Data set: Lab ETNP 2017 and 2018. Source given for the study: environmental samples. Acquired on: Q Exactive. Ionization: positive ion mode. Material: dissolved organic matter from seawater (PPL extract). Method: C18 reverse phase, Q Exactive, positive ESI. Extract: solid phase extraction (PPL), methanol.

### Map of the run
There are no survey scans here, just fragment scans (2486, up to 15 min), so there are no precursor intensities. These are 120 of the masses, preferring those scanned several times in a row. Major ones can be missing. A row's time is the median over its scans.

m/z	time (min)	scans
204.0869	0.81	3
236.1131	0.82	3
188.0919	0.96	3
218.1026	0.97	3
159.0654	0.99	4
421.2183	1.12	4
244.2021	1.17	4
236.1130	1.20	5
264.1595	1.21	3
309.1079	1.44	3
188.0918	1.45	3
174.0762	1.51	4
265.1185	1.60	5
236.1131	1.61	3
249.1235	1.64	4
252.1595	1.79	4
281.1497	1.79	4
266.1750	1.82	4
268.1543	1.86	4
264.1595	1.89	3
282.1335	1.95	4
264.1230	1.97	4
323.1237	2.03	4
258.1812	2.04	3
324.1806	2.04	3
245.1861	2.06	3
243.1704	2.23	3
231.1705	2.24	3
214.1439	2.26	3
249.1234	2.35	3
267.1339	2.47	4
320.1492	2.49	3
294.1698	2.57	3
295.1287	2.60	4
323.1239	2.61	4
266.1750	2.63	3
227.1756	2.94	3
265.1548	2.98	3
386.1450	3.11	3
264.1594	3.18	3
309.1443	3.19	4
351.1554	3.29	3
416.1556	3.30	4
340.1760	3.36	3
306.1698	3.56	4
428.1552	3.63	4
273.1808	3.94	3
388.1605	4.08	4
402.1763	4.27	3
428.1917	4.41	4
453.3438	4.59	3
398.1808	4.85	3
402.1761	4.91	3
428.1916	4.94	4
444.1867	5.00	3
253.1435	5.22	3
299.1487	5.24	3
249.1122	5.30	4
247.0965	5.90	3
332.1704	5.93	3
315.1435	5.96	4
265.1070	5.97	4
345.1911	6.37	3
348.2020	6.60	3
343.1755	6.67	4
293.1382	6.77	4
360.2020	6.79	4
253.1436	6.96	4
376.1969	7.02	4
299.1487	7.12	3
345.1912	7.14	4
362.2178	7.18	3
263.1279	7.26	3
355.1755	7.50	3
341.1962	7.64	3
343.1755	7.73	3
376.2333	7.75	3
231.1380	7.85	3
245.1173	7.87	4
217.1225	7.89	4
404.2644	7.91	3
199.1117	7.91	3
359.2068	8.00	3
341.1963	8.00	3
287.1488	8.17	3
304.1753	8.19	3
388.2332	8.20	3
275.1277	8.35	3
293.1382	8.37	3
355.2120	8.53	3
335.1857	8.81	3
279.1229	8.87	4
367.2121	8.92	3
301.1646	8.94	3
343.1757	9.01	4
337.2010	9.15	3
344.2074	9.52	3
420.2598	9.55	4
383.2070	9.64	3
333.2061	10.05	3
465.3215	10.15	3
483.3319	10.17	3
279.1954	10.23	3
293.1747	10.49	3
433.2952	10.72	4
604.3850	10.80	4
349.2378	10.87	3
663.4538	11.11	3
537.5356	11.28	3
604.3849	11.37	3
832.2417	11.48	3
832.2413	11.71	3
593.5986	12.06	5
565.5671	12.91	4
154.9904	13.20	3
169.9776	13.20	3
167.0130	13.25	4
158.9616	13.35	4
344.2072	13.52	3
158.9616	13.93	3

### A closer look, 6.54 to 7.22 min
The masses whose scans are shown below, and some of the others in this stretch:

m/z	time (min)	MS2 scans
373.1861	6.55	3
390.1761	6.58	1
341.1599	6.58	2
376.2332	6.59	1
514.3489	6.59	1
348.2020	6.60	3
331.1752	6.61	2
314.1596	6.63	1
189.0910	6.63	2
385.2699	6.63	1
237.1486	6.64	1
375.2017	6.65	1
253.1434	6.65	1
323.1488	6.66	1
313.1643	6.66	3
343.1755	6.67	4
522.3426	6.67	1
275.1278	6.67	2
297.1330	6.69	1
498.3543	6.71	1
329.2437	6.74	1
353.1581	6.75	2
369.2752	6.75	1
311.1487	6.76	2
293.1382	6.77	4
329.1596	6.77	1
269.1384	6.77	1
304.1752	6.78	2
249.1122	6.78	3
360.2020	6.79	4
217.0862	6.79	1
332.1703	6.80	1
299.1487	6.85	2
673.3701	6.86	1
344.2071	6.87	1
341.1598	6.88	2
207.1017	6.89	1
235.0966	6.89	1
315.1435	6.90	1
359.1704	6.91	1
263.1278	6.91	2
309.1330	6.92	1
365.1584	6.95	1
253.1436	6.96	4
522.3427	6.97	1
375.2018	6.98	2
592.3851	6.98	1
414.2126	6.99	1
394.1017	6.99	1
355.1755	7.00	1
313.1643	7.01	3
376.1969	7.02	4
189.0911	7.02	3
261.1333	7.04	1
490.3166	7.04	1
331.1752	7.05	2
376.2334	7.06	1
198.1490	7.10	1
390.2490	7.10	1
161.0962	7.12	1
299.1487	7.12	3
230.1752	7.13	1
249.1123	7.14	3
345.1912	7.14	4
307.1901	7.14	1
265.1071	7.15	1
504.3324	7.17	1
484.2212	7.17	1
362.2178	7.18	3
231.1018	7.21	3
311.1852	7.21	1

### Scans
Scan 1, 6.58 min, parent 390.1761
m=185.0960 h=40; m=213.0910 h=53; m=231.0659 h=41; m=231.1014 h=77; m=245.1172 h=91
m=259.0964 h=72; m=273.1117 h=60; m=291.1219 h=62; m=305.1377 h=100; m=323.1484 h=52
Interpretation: Ion C17H28NO9+, likely [M+NH4]+ of C17H24O9; structure open. Confidence 0.74.
Candidates for C17H24O9 [M+NH4]+, with the chance of each: O=C(O)CCC1(CCC(=O)O)CCC(CCC(=O)O)(CCC(=O)O)C1=O (0.08); O=C(O)CCC1(CCC(=O)O)CCC(=O)C1(CCC(=O)O)CCC(=O)O (0.05); something else (0.87)
Peak formulas, by exact mass: 185.0960 = C13H13O+; 213.0910 = C14H13O2+; 231.1014 = C14H15O3+; 245.1172 = C15H17O3+; 259.0964 = C15H15O4+; 273.1117 = C16H17O4+; 291.1219 = C16H19O5+

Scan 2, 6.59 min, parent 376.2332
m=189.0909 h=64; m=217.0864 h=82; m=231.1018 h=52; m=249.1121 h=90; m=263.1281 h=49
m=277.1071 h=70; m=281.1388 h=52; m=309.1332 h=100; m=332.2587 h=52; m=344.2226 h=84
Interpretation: Reads as calcium adduct ion (CaC13H37N4O4Na+). Confidence 0.65.

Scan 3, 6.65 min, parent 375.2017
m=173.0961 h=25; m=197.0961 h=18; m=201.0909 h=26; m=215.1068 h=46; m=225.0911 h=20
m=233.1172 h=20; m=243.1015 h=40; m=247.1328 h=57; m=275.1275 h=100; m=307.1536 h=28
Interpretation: Ion C18H31O8+, likely [M+H]+ of C18H30O8; structure open. Confidence 0.88.
Peak formulas, by exact mass: 173.0961 = C12H13O+; 197.0961 = C14H13O+; 201.0909 = C13H13O2+; 243.1015 = C15H15O3+; 247.1328 = C15H19O3+; 275.1275 = C16H19O4+; 307.1536 = C17H23O5+

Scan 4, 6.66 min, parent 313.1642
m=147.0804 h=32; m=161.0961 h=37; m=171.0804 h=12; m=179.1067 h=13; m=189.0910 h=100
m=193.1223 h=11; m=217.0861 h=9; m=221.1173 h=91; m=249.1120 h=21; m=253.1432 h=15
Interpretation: Ion C16H25O6+, likely [M+H]+ of C16H24O6; structure open. Confidence 0.97.
Peak formulas, by exact mass: 147.0804 = C10H11O+ (loss of C6H14O5); 161.0961 = C11H13O+ (loss of C5H12O5); 171.0804 = C12H11O+; 179.1067 = C11H15O2+ (loss of C5H10O4); 193.1223 = C12H17O2+ (loss of C4H8O4); 217.0861 = C13H13O3+; 221.1173 = C13H17O3+ (loss of C3H8O3); 249.1120 = C14H17O4+; 253.1432 = C14H21O4+ (loss of C2H4O2)

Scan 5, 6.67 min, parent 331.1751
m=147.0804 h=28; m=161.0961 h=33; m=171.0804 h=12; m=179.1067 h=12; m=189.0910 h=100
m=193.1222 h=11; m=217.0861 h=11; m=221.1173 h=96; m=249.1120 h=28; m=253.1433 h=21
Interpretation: Ion C16H27O7+, likely [M+H]+ of C16H26O7; structure open. Confidence 0.95.
Peak formulas, by exact mass: 147.0804 = C10H11O+; 161.0961 = C11H13O+; 171.0804 = C12H11O+; 179.1067 = C11H15O2+ (loss of C5H12O5); 193.1222 = C12H17O2+ (loss of C4H10O5); 217.0861 = C13H13O3+; 221.1173 = C13H17O3+; 249.1120 = C14H17O4+; 253.1433 = C14H21O4+ (loss of C2H6O3)

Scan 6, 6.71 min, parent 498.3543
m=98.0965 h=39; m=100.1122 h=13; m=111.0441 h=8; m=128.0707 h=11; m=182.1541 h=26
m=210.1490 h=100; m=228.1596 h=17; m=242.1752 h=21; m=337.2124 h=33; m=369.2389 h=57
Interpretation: Ion C26H48N3O6+, likely [M+H]+ of C26H47N3O6; structure open. Confidence 0.72.
Peak formulas, by exact mass: 98.0965 = C6H12N+; 100.1122 = C6H14N+; 111.0441 = C6H7O2+; 128.0707 = C6H10NO2+; 182.1541 = C11H20NO+; 210.1490 = C12H20NO2+; 228.1596 = C12H22NO3+; 242.1752 = C13H24NO3+; 337.2124 = C18H29N2O4+ (loss of C8H19NO2); 369.2389 = C19H33N2O5+ (loss of C7H15NO)

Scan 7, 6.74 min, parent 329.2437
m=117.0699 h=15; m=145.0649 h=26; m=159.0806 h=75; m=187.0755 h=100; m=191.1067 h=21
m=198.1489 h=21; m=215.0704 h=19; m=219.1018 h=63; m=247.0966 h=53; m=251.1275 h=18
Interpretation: Ion formula C17H33N2O4+; adduct and structure open. A better scan would help confirm this. Much of the strong signal is not assigned to this ion.

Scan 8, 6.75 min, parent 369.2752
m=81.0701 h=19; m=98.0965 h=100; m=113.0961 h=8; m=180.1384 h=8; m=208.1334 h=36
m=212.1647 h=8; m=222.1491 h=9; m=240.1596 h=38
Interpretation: Tentative formulas, best first: C20H37N2O4+, score 0.73. The first would be C20H36N2O4 as [M+H]+. Under C20H37N2O4+: peaks explained: 240.1596 C13H22NO3+, 222.1491 C13H20NO2+, 212.1647 C12H22NO2+, 208.1334 C12H18NO2+, 180.1384 C11H18NO+, 113.0961 C7H13O+, 98.0965 C6H12N+, 81.0701 C6H9+.

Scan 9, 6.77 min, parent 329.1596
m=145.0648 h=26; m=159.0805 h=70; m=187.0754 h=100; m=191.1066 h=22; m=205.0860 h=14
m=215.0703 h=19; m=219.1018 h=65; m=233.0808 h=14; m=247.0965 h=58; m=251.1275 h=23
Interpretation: Ion C16H25O7+, likely [M+H]+ of C16H24O7; structure open. Confidence 0.94.
Peak formulas, by exact mass: 145.0648 = C10H9O+; 159.0805 = C11H11O+; 191.1066 = C12H15O2+ (loss of C4H10O5); 215.0703 = C13H11O3+; 219.1018 = C13H15O3+; 233.0808 = C13H13O4+; 247.0965 = C14H15O4+; 251.1275 = C14H19O4+ (loss of C2H6O3)

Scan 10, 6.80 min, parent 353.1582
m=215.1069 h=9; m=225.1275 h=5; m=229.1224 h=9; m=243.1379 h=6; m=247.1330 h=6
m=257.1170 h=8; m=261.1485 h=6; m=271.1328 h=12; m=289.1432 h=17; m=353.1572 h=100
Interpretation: Not annotated.

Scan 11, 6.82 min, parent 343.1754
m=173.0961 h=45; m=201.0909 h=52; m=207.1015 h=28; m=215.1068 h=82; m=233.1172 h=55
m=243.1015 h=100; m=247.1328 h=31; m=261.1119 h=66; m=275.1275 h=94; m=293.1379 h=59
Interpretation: Ion C17H27O7+, likely [M+H]+ of C17H26O7; structure open. Confidence 0.97.
Peak formulas, by exact mass: 173.0961 = C12H13O+; 207.1015 = C12H15O3+ (loss of C5H12O4); 215.1068 = C14H15O2+; 233.1172 = C14H17O3+; 243.1015 = C15H15O3+; 247.1328 = C15H19O3+; 261.1119 = C15H17O4+; 275.1275 = C16H19O4+; 293.1379 = C16H21O5+

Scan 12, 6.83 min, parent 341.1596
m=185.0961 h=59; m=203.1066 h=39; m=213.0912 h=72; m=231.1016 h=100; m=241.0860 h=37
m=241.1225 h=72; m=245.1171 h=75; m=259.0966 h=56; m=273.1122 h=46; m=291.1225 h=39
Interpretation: Ion C17H25O7+, likely [M+H]+ of C17H24O7; structure open. Confidence 0.93.
Peak formulas, by exact mass: 185.0961 = C13H13O+; 203.1066 = C13H15O2+ (loss of C4H10O5); 213.0912 = C14H13O2+; 231.1016 = C14H15O3+; 241.0860 = C15H13O3+; 241.1225 = C16H17O2+; 245.1171 = C15H17O3+; 259.0966 = C15H15O4+; 273.1122 = C16H17O4+; 291.1225 = C16H19O5+

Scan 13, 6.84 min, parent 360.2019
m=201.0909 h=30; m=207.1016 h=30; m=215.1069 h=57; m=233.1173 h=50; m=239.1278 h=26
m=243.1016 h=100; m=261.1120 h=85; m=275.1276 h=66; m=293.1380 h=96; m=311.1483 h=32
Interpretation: Ion C17H30NO7+, likely [M+NH4]+ of C17H26O7; structure open. Confidence 0.98.
Peak formulas, by exact mass: 215.1069 = C14H15O2+; 233.1173 = C14H17O3+; 239.1278 = C13H19O4+ (loss of C4H11NO3); 243.1016 = C15H15O3+; 261.1120 = C15H17O4+; 275.1276 = C16H19O4+; 293.1380 = C16H21O5+; 311.1483 = C16H23O6+

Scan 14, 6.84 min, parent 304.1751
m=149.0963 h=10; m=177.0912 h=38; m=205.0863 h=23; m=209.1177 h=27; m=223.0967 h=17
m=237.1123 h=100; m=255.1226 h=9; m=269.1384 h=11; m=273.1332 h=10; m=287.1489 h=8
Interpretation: Ion C14H26NO6+, likely [M+NH4]+ of C14H22O6; structure open. Confidence 0.95.
Peak formulas, by exact mass: 149.0963 = C10H13O+; 177.0912 = C11H13O2+; 205.0863 = C12H13O3+; 209.1177 = C12H17O3+; 223.0967 = C12H15O4+; 237.1123 = C13H17O4+; 255.1226 = C13H19O5+; 269.1384 = C14H21O5+ (loss of H2O + NH3); 273.1332 = C13H21O6+ (loss of CH5N); 287.1489 = C14H23O6+ (loss of NH3)

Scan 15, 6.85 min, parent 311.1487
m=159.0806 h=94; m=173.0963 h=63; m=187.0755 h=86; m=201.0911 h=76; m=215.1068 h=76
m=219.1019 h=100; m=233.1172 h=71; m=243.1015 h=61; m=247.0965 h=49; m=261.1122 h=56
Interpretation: Tentative composition C16H23O6+. A better scan would help confirm this. Confidence 0.70.
Peak formulas, by exact mass: 159.0806 = C11H11O+ (loss of C5H12O5); 173.0963 = C12H13O+ (loss of C4H10O5); 201.0911 = C13H13O2+; 215.1068 = C14H15O2+; 219.1019 = C13H15O3+ (loss of C3H8O3); 233.1172 = C14H17O3+ (loss of C2H6O3); 243.1015 = C15H15O3+; 247.0965 = C14H15O4+; 261.1122 = C15H17O4+

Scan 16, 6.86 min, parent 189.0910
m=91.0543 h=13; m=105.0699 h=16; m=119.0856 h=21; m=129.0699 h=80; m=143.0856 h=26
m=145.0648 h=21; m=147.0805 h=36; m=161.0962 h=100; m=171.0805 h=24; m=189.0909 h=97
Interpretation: Ion formula C12H13O2+; adduct and structure open. Confidence 1.00.
Peak formulas, by exact mass: 91.0543 = C7H7+ (loss of C5H6O2); 105.0699 = C8H9+ (loss of C4H4O2); 119.0856 = C9H11+ (loss of C3H2O2); 129.0699 = C10H9+ (loss of C2H4O2); 143.0856 = C11H11+ (loss of CH2O2); 145.0648 = C10H9O+ (loss of C2H4O); 147.0805 = C10H11O+ (loss of C2H2O); 161.0962 = C11H13O+ (loss of CO); 171.0805 = C12H11O+ (loss of H2O); 189.0909 = precursor

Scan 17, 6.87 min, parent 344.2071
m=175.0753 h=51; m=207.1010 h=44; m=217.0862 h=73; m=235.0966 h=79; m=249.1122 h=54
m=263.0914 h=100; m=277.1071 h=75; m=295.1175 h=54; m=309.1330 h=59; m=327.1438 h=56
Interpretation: Tentative composition C17H30NO6+. This ion alone may not settle the call. Much of the strong signal is not assigned to this ion.

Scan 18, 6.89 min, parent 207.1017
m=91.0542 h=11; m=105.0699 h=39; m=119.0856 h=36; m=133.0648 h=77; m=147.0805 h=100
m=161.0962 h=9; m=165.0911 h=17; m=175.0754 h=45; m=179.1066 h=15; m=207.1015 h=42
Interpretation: Ion formula C12H15O3+; adduct and structure open. Confidence 1.00.
Peak formulas, by exact mass: 91.0542 = C7H7+ (loss of C5H8O3); 105.0699 = C8H9+ (loss of C4H6O3); 119.0856 = C9H11+ (loss of C3H4O3); 133.0648 = C9H9O+ (loss of C3H6O2); 147.0805 = C10H11O+ (loss of C2H4O2); 161.0962 = C11H13O+ (loss of CH2O2); 165.0911 = C10H13O2+ (loss of C2H2O); 175.0754 = C11H11O2+ (loss of CH4O); 179.1066 = C11H15O2+ (loss of CO); 207.1015 = precursor

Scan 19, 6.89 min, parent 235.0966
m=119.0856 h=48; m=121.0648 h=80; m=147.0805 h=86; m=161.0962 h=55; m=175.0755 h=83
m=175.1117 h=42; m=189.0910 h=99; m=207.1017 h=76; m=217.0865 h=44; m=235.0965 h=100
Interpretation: Ion formula C13H15O4+; adduct and structure open. Confidence 1.00.
Peak formulas, by exact mass: 119.0856 = C9H11+ (loss of C4H4O4); 121.0648 = C8H9O+ (loss of C5H6O3); 147.0805 = C10H11O+ (loss of C3H4O3); 161.0962 = C11H13O+ (loss of C2H2O3); 175.0755 = C11H11O2+ (loss of C2H4O2); 189.0910 = C12H13O2+ (loss of CH2O2); 207.1017 = C12H15O3+ (loss of CO); 217.0865 = C13H13O3+ (loss of H2O); 235.0965 = precursor

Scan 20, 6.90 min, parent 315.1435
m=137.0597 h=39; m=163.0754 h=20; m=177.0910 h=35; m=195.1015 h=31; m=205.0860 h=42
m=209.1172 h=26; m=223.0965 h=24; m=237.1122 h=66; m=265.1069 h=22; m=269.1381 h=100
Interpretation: Best formula C15H22O7 as [M+H]+; not identified further.
Peak formulas, by exact mass: 137.0597 = C8H9O2+ (loss of C7H14O5); 163.0754 = C10H11O2+ (loss of C5H12O5); 177.0910 = C11H13O2+ (loss of C4H10O5); 195.1015 = C11H15O3+ (loss of C4H8O4); 205.0860 = C12H13O3+; 209.1172 = C12H17O3+ (loss of C3H6O4); 223.0965 = C12H15O4+ (loss of C3H8O3); 237.1122 = C13H17O4+ (loss of C2H6O3); 265.1069 = C14H17O5+; 269.1381 = C14H21O5+ (loss of CH2O2)

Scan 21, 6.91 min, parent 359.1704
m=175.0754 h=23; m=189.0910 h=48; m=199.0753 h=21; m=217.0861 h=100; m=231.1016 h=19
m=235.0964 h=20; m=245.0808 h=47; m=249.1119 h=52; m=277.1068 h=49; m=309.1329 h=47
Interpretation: Ion C17H27O8+, likely [M+H]+ of C17H26O8; structure open. Confidence 0.90.
Peak formulas, by exact mass: 175.0754 = C11H11O2+; 189.0910 = C12H13O2+; 231.1016 = C14H15O3+; 245.0808 = C14H13O4+; 249.1119 = C14H17O4+; 277.1068 = C15H17O5+; 309.1329 = C16H21O6+

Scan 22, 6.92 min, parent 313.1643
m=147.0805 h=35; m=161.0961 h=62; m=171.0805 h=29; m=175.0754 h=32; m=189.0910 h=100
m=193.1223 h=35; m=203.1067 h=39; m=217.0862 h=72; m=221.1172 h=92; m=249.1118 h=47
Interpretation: Ion C16H25O6+, likely [M+H]+ of C16H24O6; structure open. Confidence 0.95.
Peak formulas, by exact mass: 147.0805 = C10H11O+ (loss of C6H14O5); 161.0961 = C11H13O+ (loss of C5H12O5); 171.0805 = C12H11O+; 193.1223 = C12H17O2+ (loss of C4H8O4); 203.1067 = C13H15O2+; 217.0862 = C13H13O3+; 221.1172 = C13H17O3+ (loss of C3H8O3); 249.1118 = C14H17O4+

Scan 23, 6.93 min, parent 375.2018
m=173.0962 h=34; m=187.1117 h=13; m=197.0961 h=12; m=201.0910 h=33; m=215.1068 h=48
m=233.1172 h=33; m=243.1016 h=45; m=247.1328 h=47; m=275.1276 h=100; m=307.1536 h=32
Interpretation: Ion C18H31O8+, likely [M+H]+ of C18H30O8; structure open. Confidence 0.88.
Peak formulas, by exact mass: 173.0962 = C12H13O+; 187.1117 = C13H15O+; 197.0961 = C14H13O+; 201.0910 = C13H13O2+; 243.1016 = C15H15O3+; 247.1328 = C15H19O3+; 275.1276 = C16H19O4+; 307.1536 = C17H23O5+

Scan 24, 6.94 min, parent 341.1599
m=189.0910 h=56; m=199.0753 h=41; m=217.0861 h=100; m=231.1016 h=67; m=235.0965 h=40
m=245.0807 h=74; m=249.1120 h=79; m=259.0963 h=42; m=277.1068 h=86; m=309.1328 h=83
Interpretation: Ion C17H25O7+, likely [M+H]+ of C17H24O7; structure open. Confidence 0.98.
Peak formulas, by exact mass: 189.0910 = C12H13O2+ (loss of C5H12O5); 231.1016 = C14H15O3+; 235.0965 = C13H15O4+ (loss of C4H10O3); 245.0807 = C14H13O4+; 249.1120 = C14H17O4+ (loss of C3H8O3); 259.0963 = C15H15O4+; 277.1068 = C15H17O5+; 309.1328 = C16H21O6+ (loss of CH4O)

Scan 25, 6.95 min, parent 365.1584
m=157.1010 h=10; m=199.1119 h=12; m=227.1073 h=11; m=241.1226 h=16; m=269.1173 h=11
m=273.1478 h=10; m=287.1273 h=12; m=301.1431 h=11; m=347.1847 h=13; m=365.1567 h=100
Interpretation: Ion C17H26NaO7+, likely [M+Na]+ of C17H26O7; structure open. This ion alone may not settle the call. Confidence 0.91.
Peak formulas, by exact mass: 157.1010 = C12H13+; 199.1119 = C14H15O+; 227.1073 = C15H15O2+; 241.1226 = C16H17O2+; 269.1173 = C17H17O3+; 273.1478 = C17H21O3+; 287.1273 = C17H19O4+; 365.1567 = precursor

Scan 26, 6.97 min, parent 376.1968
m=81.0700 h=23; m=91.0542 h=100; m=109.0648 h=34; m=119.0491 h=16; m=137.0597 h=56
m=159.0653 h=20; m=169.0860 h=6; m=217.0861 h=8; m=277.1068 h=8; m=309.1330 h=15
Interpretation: Tentative composition C17H30NO8+. Confidence 0.79.
Peak formulas, by exact mass: 81.0700 = C6H9+; 91.0542 = C7H7+; 109.0648 = C7H9O+; 119.0491 = C8H7O+; 137.0597 = C8H9O2+; 159.0653 = C7H11O4+; 169.0860 = C9H13O3+; 277.1068 = C15H17O5+; 309.1330 = C16H21O6+

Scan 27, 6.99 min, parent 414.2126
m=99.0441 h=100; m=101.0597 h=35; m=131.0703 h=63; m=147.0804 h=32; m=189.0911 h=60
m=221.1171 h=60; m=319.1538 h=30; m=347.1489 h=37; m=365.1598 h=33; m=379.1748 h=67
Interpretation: Ion C20H32NO8+, likely [M+NH4]+ of C20H28O8; structure open. A better scan would help confirm this. Confidence 0.93.
Peak formulas, by exact mass: 99.0441 = C5H7O2+; 101.0597 = C5H9O2+; 131.0703 = C6H11O3+; 147.0804 = C10H11O+; 189.0911 = C12H13O2+; 221.1171 = C13H17O3+ (loss of C7H15NO5); 319.1538 = C18H23O5+; 347.1489 = C19H23O6+; 365.1598 = C19H25O7+; 379.1748 = C20H27O7+ (loss of H2O + NH3)

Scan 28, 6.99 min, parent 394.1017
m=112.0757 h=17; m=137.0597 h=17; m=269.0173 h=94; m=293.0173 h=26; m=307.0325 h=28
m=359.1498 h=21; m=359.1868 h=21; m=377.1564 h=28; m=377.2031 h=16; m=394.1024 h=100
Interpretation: Tentative formulas, best first: C20H19ClF2NO3+, score 0.25; C19H19F2NO4P+, score 0.17. Small ions: 112.0757 C6H10NO+.

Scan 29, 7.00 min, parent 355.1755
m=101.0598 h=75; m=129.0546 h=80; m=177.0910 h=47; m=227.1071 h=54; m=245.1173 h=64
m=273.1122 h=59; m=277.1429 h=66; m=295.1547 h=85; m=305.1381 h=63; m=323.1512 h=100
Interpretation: Tentative composition C18H27O7+. Confidence 0.57.
Peak formulas, by exact mass: 101.0598 = C5H9O2+; 129.0546 = C6H9O3+; 177.0910 = C11H13O2+ (loss of C7H14O5); 227.1071 = C15H15O2+; 245.1173 = C15H17O3+; 273.1122 = C16H17O4+; 277.1429 = C16H21O4+ (loss of C2H6O3); 295.1547 = C16H23O5+ (loss of C2H4O2); 305.1381 = C17H21O5+

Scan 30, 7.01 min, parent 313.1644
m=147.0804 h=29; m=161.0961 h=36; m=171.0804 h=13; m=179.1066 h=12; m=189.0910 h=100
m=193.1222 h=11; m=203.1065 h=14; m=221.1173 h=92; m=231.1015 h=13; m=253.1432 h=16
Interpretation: Ion C16H25O6+, likely [M+H]+ of C16H24O6; structure open. Confidence 0.97.
Peak formulas, by exact mass: 147.0804 = C10H11O+ (loss of C6H14O5); 161.0961 = C11H13O+ (loss of C5H12O5); 171.0804 = C12H11O+; 179.1066 = C11H15O2+ (loss of C5H10O4); 193.1222 = C12H17O2+ (loss of C4H8O4); 203.1065 = C13H15O2+; 221.1173 = C13H17O3+ (loss of C3H8O3); 231.1015 = C14H15O3+; 253.1432 = C14H21O4+ (loss of C2H4O2)

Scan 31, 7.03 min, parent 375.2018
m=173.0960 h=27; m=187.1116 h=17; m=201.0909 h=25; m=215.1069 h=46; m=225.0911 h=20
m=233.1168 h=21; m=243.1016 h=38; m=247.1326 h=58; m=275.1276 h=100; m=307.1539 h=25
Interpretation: Ion C18H31O8+, likely [M+H]+ of C18H30O8; structure open. Confidence 0.86.
Peak formulas, by exact mass: 173.0960 = C12H13O+; 187.1116 = C13H15O+; 201.0909 = C13H13O2+; 243.1016 = C15H15O3+; 247.1326 = C15H19O3+; 275.1276 = C16H19O4+; 307.1539 = C17H23O5+

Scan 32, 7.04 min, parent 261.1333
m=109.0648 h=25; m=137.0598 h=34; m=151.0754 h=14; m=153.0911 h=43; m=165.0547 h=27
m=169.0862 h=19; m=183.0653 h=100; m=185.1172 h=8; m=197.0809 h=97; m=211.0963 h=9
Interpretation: Ion C12H21O6+, likely [M+H]+ of C12H20O6; structure open. Confidence 0.98.
Peak formulas, by exact mass: 109.0648 = C7H9O+ (loss of C5H12O5); 137.0598 = C8H9O2+; 151.0754 = C9H11O2+; 153.0911 = C9H13O2+ (loss of C3H8O4); 165.0547 = C9H9O3+; 169.0862 = C9H13O3+ (loss of C3H8O3); 183.0653 = C9H11O4+; 185.1172 = C10H17O3+ (loss of C2H4O3); 197.0809 = C10H13O4+; 211.0963 = C11H15O4+

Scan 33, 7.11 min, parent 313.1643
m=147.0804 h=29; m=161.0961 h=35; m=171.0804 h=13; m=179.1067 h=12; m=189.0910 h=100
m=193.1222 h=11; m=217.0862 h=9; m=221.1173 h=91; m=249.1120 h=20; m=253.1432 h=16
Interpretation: Ion C16H25O6+, likely [M+H]+ of C16H24O6; structure open. Confidence 0.97.
Peak formulas, by exact mass: 147.0804 = C10H11O+ (loss of C6H14O5); 161.0961 = C11H13O+ (loss of C5H12O5); 171.0804 = C12H11O+; 179.1067 = C11H15O2+ (loss of C5H10O4); 193.1222 = C12H17O2+ (loss of C4H8O4); 217.0862 = C13H13O3+; 221.1173 = C13H17O3+ (loss of C3H8O3); 249.1120 = C14H17O4+; 253.1432 = C14H21O4+ (loss of C2H4O2)

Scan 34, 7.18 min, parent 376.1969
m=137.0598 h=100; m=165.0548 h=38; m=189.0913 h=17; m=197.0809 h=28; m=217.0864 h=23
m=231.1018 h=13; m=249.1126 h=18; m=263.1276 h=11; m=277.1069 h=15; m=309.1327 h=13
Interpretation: Tentative composition C17H30NO8+. Confidence 0.64.
Candidates for C17H26O8 [M+NH4]+, with the chance of each: COc1cc(CCC(O)CC2OC(CO)C(O)C(O)C2O)ccc1O (0.07); COc1cc(CCC(C)O)ccc1OC1OC(CO)C(O)C(O)C1O (0.04); COC(=O)CC1C(OC(C)=O)CC(OC2CCCCO2)C1C(=O)OC (0.03); something else (0.86)
Peak formulas, by exact mass: 137.0598 = C8H9O2+; 165.0548 = C9H9O3+; 189.0913 = C12H13O2+; 197.0809 = C10H13O4+ (loss of C7H17NO4); 231.1018 = C14H15O3+; 249.1126 = C14H17O4+; 263.1276 = C15H19O4+; 277.1069 = C15H17O5+; 309.1327 = C16H21O6+

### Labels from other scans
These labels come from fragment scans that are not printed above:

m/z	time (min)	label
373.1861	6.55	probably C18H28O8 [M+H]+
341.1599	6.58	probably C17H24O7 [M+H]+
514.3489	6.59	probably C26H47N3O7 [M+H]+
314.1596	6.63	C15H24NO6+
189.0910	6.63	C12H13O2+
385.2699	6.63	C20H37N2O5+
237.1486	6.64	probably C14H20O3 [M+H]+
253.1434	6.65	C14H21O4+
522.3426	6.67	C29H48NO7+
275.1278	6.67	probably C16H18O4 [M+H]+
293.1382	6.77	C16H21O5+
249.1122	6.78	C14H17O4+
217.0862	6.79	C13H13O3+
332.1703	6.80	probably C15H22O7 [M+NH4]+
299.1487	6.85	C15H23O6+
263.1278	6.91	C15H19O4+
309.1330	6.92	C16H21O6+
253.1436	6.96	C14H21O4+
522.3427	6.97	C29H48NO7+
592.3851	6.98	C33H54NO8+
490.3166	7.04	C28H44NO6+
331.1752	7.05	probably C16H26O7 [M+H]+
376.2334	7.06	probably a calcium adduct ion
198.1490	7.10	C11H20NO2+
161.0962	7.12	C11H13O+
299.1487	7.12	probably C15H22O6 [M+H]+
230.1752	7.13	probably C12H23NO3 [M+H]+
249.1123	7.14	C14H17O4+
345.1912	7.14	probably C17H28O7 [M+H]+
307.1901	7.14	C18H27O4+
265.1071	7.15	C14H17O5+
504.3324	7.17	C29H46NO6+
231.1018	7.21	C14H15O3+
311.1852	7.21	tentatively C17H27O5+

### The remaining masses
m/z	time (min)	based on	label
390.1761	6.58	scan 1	probably C17H24O9 [M+NH4]+
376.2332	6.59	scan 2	probably a calcium adduct ion
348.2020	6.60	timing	probably [M+NH4]+ of the molecule that gives 331.1752 (C16H26O7)
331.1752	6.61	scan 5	probably C16H26O7 [M+H]+
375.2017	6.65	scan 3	probably C18H30O8 [M+H]+
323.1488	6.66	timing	probably [M+H-H2O]+ of the molecule that gives 341.1599 (C17H24O7)
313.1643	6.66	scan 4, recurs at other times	probably C16H24O6 [M+H]+ (perhaps background, or a peak's tail)
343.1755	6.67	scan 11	probably C17H26O7 [M+H]+
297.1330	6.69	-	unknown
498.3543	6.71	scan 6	probably C26H47N3O6 [M+H]+
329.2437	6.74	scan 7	probably C17H33N2O4+ (the spectrum may be mixed)
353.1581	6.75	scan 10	unknown
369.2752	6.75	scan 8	unknown
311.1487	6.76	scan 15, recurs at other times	tentatively C16H23O6+ (perhaps background, or a peak's tail)
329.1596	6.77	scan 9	probably C16H24O7 [M+H]+
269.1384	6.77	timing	probably [M+H-H2O]+ of the molecule that gives 304.1752 (C14H22O6)
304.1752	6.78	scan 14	probably C14H22O6 [M+NH4]+
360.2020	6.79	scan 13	probably C17H26O7 [M+NH4]+
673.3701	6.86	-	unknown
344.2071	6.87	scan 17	tentatively C17H30NO6+ (the spectrum may be mixed)
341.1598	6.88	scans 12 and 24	probably C17H24O7 [M+H]+
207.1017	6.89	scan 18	C12H15O3+
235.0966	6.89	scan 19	C13H15O4+
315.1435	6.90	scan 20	probably C15H22O7 [M+H]+
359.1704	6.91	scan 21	probably C17H26O8 [M+H]+
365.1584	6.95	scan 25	probably C17H26O7 [M+Na]+
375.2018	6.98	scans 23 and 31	probably C18H30O8 [M+H]+
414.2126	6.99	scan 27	probably C20H28O8 [M+NH4]+
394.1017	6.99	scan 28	unknown
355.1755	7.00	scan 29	tentatively C18H27O7+
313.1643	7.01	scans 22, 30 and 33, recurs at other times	probably C16H24O6 [M+H]+ (perhaps background, or a peak's tail)
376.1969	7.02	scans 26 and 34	tentatively C17H30NO8+
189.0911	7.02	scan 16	C12H13O2+
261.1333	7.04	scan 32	probably C12H20O6 [M+H]+
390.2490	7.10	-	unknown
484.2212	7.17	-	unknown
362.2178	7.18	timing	probably [M+NH4]+ of the molecule that gives 345.1912 (C17H28O7)

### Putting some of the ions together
- At 6.58 min, 2 masses probably come from one molecule, C17H24O7: 341.1599 [M+H]+ and 323.1488 [M+H-H2O]+.
- At 6.61 min, 2 masses probably come from one molecule, C16H26O7: 331.1752 [M+H]+ and 348.2020 [M+NH4]+.
- At 6.78 min, 2 masses probably come from one molecule, C14H22O6: 304.1752 [M+NH4]+ and 269.1384 [M+H-H2O]+.
- At 7.14 min, 2 masses probably come from one molecule, C17H28O7: 345.1912 [M+H]+ and 362.2178 [M+NH4]+.